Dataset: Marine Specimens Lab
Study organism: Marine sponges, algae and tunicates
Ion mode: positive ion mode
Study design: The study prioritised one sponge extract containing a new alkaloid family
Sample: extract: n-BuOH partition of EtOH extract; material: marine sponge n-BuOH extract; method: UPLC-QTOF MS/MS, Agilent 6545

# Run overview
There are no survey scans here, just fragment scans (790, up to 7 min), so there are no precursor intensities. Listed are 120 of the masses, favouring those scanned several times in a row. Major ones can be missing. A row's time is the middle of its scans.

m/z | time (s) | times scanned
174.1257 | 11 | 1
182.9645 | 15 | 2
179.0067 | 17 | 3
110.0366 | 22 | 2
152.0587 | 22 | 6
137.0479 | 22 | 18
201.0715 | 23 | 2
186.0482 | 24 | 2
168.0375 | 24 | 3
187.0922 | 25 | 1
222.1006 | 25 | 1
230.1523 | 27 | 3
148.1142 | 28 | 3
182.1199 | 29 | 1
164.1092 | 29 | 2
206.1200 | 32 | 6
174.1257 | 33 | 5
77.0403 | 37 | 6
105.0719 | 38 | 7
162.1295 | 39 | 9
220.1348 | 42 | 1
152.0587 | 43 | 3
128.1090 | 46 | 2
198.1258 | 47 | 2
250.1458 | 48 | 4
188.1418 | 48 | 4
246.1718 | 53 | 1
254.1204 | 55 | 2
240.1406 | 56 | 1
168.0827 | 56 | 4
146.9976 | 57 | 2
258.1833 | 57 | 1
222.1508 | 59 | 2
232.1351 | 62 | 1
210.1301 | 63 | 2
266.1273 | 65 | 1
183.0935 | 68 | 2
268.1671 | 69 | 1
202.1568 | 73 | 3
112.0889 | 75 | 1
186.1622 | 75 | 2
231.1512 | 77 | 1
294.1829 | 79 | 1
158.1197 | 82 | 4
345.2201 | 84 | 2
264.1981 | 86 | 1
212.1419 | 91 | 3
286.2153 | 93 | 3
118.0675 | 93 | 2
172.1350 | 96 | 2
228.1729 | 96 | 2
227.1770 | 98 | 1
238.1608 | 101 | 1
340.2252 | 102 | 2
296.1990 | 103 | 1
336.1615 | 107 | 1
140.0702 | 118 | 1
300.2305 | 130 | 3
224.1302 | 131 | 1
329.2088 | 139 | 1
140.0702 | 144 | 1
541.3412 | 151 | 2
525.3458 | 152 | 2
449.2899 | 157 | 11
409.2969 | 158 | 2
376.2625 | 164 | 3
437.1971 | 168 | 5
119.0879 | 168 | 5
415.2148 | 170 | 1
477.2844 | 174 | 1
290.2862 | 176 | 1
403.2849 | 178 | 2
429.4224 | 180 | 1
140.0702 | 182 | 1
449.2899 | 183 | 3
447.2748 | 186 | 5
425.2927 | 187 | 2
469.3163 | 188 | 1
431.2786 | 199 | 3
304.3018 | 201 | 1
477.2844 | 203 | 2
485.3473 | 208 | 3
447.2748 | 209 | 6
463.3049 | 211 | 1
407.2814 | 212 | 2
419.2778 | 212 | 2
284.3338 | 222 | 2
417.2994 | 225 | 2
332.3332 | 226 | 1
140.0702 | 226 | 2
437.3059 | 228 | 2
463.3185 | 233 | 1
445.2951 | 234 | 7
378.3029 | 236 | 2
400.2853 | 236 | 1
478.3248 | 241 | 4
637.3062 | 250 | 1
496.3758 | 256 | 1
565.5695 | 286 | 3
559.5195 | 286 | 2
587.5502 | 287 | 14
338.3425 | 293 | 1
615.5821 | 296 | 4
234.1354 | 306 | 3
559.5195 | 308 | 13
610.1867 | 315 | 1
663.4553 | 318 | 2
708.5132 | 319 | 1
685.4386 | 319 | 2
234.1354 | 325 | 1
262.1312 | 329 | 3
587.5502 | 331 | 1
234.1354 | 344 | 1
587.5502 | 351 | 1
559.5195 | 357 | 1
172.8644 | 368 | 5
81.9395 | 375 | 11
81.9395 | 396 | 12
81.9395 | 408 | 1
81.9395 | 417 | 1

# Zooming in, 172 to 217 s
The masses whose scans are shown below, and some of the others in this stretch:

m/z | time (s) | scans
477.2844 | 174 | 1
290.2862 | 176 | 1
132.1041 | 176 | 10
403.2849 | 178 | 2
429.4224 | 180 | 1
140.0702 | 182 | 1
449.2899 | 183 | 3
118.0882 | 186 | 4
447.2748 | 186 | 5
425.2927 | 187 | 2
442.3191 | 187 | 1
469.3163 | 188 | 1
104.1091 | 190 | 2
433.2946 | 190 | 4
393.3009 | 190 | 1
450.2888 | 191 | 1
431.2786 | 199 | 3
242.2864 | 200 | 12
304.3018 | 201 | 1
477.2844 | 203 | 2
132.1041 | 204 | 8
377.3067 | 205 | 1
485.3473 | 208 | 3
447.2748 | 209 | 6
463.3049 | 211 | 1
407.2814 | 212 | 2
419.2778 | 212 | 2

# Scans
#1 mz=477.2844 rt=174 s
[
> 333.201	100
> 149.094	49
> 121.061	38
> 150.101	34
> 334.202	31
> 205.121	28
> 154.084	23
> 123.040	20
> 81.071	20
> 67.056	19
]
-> Small ions: 81.071 C6H9+. No formula scored well. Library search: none.

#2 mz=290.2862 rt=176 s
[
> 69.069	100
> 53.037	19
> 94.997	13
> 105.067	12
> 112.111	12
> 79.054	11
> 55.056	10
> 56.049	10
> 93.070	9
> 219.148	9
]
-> Tentative composition C20H36N+. This scan alone may not settle the call. Estimated probability 0.85.
Fragment ions: 53.037 = C4H5+; 55.056 = C4H7+; 56.049 = C3H6N+; 69.069 = C5H9+; 79.054 = C6H7+; 93.070 = C7H9+; 112.111 = C7H14N+

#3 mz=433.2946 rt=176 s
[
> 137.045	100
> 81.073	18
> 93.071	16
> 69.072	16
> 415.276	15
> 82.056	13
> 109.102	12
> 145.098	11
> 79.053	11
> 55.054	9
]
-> Tentative composition C26H41O5+. The call may need more than this one scan. Estimated probability 0.54.
Fragment ions: 55.054 = C4H7+; 93.071 = C7H9+; 109.102 = C8H13+; 137.045 = C4H9O5+

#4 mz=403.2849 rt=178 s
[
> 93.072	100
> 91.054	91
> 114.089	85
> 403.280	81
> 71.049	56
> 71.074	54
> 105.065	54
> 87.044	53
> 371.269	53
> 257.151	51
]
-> Small ions: 87.044 C4H7O2+. No formula scored well. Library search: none.

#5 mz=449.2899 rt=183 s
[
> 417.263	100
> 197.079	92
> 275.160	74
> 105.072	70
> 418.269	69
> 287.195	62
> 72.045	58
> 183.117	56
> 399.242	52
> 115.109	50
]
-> Precursor loses CH4O to 417.263. Small ions: 72.045 C3H6NO+. No formula scored well. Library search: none.

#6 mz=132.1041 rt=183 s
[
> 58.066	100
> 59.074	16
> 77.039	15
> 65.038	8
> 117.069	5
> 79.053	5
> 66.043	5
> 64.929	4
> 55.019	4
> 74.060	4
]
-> Small ions: 58.066 C3H8N+. No formula scored well. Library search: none.

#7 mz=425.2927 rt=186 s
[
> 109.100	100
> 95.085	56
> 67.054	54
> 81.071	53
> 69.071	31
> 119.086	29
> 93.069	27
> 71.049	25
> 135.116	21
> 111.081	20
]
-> Tentative composition C24H41O6+. Another ion of the same compound would help confirm this. Estimated probability 0.58.
Fragment ions: 67.054 = C5H7+; 69.071 = C5H9+; 71.049 = C4H7O+; 81.071 = C6H9+; 93.069 = C7H9+; 95.085 = C7H11+; 109.100 = C8H13+; 111.081 = C7H11O+; 119.086 = C9H11+; 135.116 = C10H15+

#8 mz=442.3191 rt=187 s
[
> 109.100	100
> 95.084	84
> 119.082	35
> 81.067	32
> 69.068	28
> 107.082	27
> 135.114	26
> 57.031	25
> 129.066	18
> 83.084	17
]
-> Tentative composition C24H44NO6+. This scan alone may not settle the call. Some main peaks are unassigned, so the spectrum may be mixed.

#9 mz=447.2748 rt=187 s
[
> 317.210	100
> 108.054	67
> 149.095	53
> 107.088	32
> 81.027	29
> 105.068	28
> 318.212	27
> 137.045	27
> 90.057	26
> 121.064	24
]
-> No formula scored well. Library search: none.

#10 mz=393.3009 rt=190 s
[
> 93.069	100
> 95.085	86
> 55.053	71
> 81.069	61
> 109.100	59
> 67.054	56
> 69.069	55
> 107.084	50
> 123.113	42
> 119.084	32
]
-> Small ions: 69.069 C5H9+, 55.053 C4H7+. No formula scored well. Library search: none.

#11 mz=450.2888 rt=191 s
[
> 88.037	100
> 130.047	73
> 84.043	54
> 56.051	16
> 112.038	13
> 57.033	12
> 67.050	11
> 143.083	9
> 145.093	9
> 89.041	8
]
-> Small ions: 57.033 C3H5O+. No formula scored well. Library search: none.

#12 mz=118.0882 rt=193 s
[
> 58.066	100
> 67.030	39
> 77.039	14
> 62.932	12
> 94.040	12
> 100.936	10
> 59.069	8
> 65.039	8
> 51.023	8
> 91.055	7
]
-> Small ions: 58.066 C3H8N+. No formula scored well. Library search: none.

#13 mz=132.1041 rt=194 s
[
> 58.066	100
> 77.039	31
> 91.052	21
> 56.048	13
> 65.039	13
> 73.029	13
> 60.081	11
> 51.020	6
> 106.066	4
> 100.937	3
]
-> Small ions: 58.066 C3H8N+. No formula scored well. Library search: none.

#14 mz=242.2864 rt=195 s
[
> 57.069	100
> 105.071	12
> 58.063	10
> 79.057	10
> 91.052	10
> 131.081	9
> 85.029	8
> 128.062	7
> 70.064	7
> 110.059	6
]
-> No formula scored well. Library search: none.

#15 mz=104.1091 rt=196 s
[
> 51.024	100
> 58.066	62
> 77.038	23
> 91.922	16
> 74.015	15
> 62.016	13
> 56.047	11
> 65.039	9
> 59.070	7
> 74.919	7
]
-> Precursor loses C2H6O to 58.066. Small ions: 58.066 C3H8N+. No formula scored well. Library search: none.

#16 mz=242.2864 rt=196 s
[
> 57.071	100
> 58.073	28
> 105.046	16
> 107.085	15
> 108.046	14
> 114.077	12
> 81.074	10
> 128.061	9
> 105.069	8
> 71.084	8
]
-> Small ions: 57.071 C4H9+. No formula scored well. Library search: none.

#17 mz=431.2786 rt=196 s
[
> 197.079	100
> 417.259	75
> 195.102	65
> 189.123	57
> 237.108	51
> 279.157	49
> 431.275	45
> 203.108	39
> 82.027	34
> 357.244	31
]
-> No formula scored well. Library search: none.

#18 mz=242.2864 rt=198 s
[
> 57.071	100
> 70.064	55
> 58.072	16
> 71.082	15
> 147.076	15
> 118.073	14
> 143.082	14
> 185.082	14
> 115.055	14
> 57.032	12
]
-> Small ions: 57.071 C4H9+. No formula scored well. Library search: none.

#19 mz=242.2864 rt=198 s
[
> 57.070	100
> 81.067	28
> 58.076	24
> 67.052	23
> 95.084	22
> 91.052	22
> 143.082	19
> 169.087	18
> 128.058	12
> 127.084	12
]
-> No formula scored well. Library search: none.

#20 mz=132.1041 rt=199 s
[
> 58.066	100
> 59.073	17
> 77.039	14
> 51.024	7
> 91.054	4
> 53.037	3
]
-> Small ions: 58.066 C3H8N+. No formula scored well. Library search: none.

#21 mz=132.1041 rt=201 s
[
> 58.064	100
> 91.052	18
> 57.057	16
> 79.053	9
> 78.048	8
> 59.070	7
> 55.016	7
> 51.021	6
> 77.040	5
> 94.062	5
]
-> No formula scored well. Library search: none.

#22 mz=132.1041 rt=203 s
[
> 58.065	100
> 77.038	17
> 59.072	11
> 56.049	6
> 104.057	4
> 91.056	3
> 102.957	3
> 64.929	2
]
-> No formula scored well. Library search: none.

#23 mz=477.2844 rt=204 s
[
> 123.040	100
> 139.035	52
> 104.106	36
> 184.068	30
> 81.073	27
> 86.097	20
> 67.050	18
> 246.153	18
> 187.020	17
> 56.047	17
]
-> Small ions: 104.106 C5H14NO+, 86.097 C5H12N+. Commonly read as 104.106 (choline), 86.097 (leucine or isoleucine immonium), though other structures fit. No formula scored well. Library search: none.

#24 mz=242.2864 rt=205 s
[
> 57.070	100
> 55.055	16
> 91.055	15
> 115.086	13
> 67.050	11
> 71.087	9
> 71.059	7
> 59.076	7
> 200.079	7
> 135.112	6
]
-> Small ions: 57.070 C4H9+. No formula scored well. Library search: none.

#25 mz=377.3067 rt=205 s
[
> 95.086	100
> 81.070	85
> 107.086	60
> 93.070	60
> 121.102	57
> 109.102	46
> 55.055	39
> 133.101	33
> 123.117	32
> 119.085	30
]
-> The ion is C24H41O3+. Estimated probability 0.99.
Fragment ions: 55.055 = C4H7+; 81.070 = C6H9+; 93.070 = C7H9+; 95.086 = C7H11+; 107.086 = C8H11+; 109.102 = C8H13+; 119.085 = C9H11+; 121.102 = C9H13+; 123.117 = C9H15+; 133.101 = C10H13+

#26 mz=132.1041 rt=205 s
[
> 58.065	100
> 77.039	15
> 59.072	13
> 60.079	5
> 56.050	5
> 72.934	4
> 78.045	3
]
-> Small ions: 58.065 C3H8N+, 56.050 C3H6N+. No formula scored well. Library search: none.

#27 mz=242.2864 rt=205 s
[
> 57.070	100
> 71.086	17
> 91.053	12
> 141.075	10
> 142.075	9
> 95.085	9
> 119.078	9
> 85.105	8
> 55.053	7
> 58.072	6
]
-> The ion is C16H36N+. Estimated probability 1.00. Class: Organonitrogen compounds.
Fragment ions: 55.053 = C4H7+; 57.070 = C4H9+; 71.086 = C5H11+

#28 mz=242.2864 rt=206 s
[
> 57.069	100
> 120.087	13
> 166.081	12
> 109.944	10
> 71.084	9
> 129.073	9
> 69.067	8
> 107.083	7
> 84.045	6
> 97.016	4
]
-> No formula scored well. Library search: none.

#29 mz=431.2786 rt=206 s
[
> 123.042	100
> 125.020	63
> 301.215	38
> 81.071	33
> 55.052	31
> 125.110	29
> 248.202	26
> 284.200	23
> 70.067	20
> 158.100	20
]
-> Small ions: 81.071 C6H9+. No formula scored well. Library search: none.

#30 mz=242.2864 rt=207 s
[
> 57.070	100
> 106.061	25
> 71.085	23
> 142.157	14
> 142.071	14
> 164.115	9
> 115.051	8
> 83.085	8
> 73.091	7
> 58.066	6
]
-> Small ions: 58.066 C3H8N+. No formula scored well. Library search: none.

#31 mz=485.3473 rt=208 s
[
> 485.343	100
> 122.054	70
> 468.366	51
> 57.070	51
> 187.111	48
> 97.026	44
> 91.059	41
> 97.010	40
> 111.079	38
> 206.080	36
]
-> Tentative composition C27H49O7+. Another ion of the same compound would help confirm this. Some main peaks are unassigned, so the spectrum may be mixed.

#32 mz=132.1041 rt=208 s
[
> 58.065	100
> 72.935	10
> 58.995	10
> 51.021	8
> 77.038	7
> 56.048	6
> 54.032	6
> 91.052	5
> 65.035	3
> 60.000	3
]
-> No formula scored well. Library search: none.

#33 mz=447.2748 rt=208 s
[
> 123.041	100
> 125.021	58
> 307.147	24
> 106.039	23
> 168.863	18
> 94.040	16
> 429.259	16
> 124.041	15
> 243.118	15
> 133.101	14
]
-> Small ions: 133.101 C10H13+. No formula scored well. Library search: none.

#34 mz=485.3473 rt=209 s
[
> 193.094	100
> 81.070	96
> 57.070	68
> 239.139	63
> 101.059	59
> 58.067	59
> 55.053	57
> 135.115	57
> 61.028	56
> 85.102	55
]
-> Tentative composition C27H49O7+. Another ion of the same compound would help confirm this. Some main peaks are unassigned, so the spectrum may be mixed.

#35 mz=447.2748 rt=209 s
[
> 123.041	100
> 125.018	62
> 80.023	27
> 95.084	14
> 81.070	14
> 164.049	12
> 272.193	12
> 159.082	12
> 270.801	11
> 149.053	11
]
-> Small ions: 81.070 C6H9+. No formula scored well. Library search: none.

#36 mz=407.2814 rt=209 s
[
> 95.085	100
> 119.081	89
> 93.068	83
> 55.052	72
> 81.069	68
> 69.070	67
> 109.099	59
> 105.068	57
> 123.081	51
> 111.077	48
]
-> Tentative composition C24H39O5+. Some main peaks are unassigned, so the spectrum may be mixed.

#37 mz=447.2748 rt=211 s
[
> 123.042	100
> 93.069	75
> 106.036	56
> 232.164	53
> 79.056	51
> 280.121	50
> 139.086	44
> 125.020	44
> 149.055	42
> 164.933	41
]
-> Small ions: 79.056 C6H7+. No formula scored well. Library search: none.

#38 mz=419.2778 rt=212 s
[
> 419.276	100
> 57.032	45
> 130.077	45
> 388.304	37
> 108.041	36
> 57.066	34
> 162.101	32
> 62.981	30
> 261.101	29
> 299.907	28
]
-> Tentative composition C25H39O5+. Some main peaks are unassigned, so the spectrum may be mixed.

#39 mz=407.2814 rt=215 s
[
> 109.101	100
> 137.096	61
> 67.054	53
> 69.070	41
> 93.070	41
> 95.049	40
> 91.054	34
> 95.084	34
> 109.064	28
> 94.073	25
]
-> Tentative composition C24H39O5+. This scan alone may not settle the call. Estimated probability 0.74.
Fragment ions: 67.054 = C5H7+; 69.070 = C5H9+; 91.054 = C7H7+; 93.070 = C7H9+; 95.049 = C6H7O+; 109.064 = C7H9O+; 109.101 = C8H13+; 137.096 = C9H13O+

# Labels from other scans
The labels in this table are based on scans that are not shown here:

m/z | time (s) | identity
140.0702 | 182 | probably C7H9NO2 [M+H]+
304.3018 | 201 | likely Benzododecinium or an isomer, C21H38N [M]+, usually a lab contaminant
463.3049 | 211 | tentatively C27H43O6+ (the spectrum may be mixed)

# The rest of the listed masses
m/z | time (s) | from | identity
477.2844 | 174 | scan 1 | unknown
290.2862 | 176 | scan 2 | tentatively C20H36N+
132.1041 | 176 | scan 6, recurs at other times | unknown (perhaps background, or a peak's tail)
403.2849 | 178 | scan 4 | unknown
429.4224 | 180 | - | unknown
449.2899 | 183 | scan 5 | unknown
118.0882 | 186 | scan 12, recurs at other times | unknown (perhaps background, or a peak's tail)
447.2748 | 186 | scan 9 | unknown
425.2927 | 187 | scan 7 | tentatively C24H41O6+
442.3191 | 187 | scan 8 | tentatively C24H44NO6+ (the spectrum may be mixed)
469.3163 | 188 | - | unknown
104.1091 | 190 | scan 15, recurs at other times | unknown (perhaps background, or a peak's tail)
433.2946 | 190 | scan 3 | tentatively C26H41O5+
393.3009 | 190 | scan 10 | unknown
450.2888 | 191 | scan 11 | unknown
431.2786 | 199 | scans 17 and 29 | unknown
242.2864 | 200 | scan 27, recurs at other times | C16H36N+ (perhaps background, or a peak's tail)
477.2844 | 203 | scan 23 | unknown
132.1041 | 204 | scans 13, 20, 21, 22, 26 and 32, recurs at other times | unknown (perhaps background, or a peak's tail)
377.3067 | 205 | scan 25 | C24H41O3+
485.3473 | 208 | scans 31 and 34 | tentatively C27H49O7+ (the spectrum may be mixed)
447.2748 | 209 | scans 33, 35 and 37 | unknown
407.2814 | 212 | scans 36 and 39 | tentatively C24H39O5+ (the spectrum may be mixed)
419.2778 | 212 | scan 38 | tentatively C25H39O5+ (the spectrum may be mixed)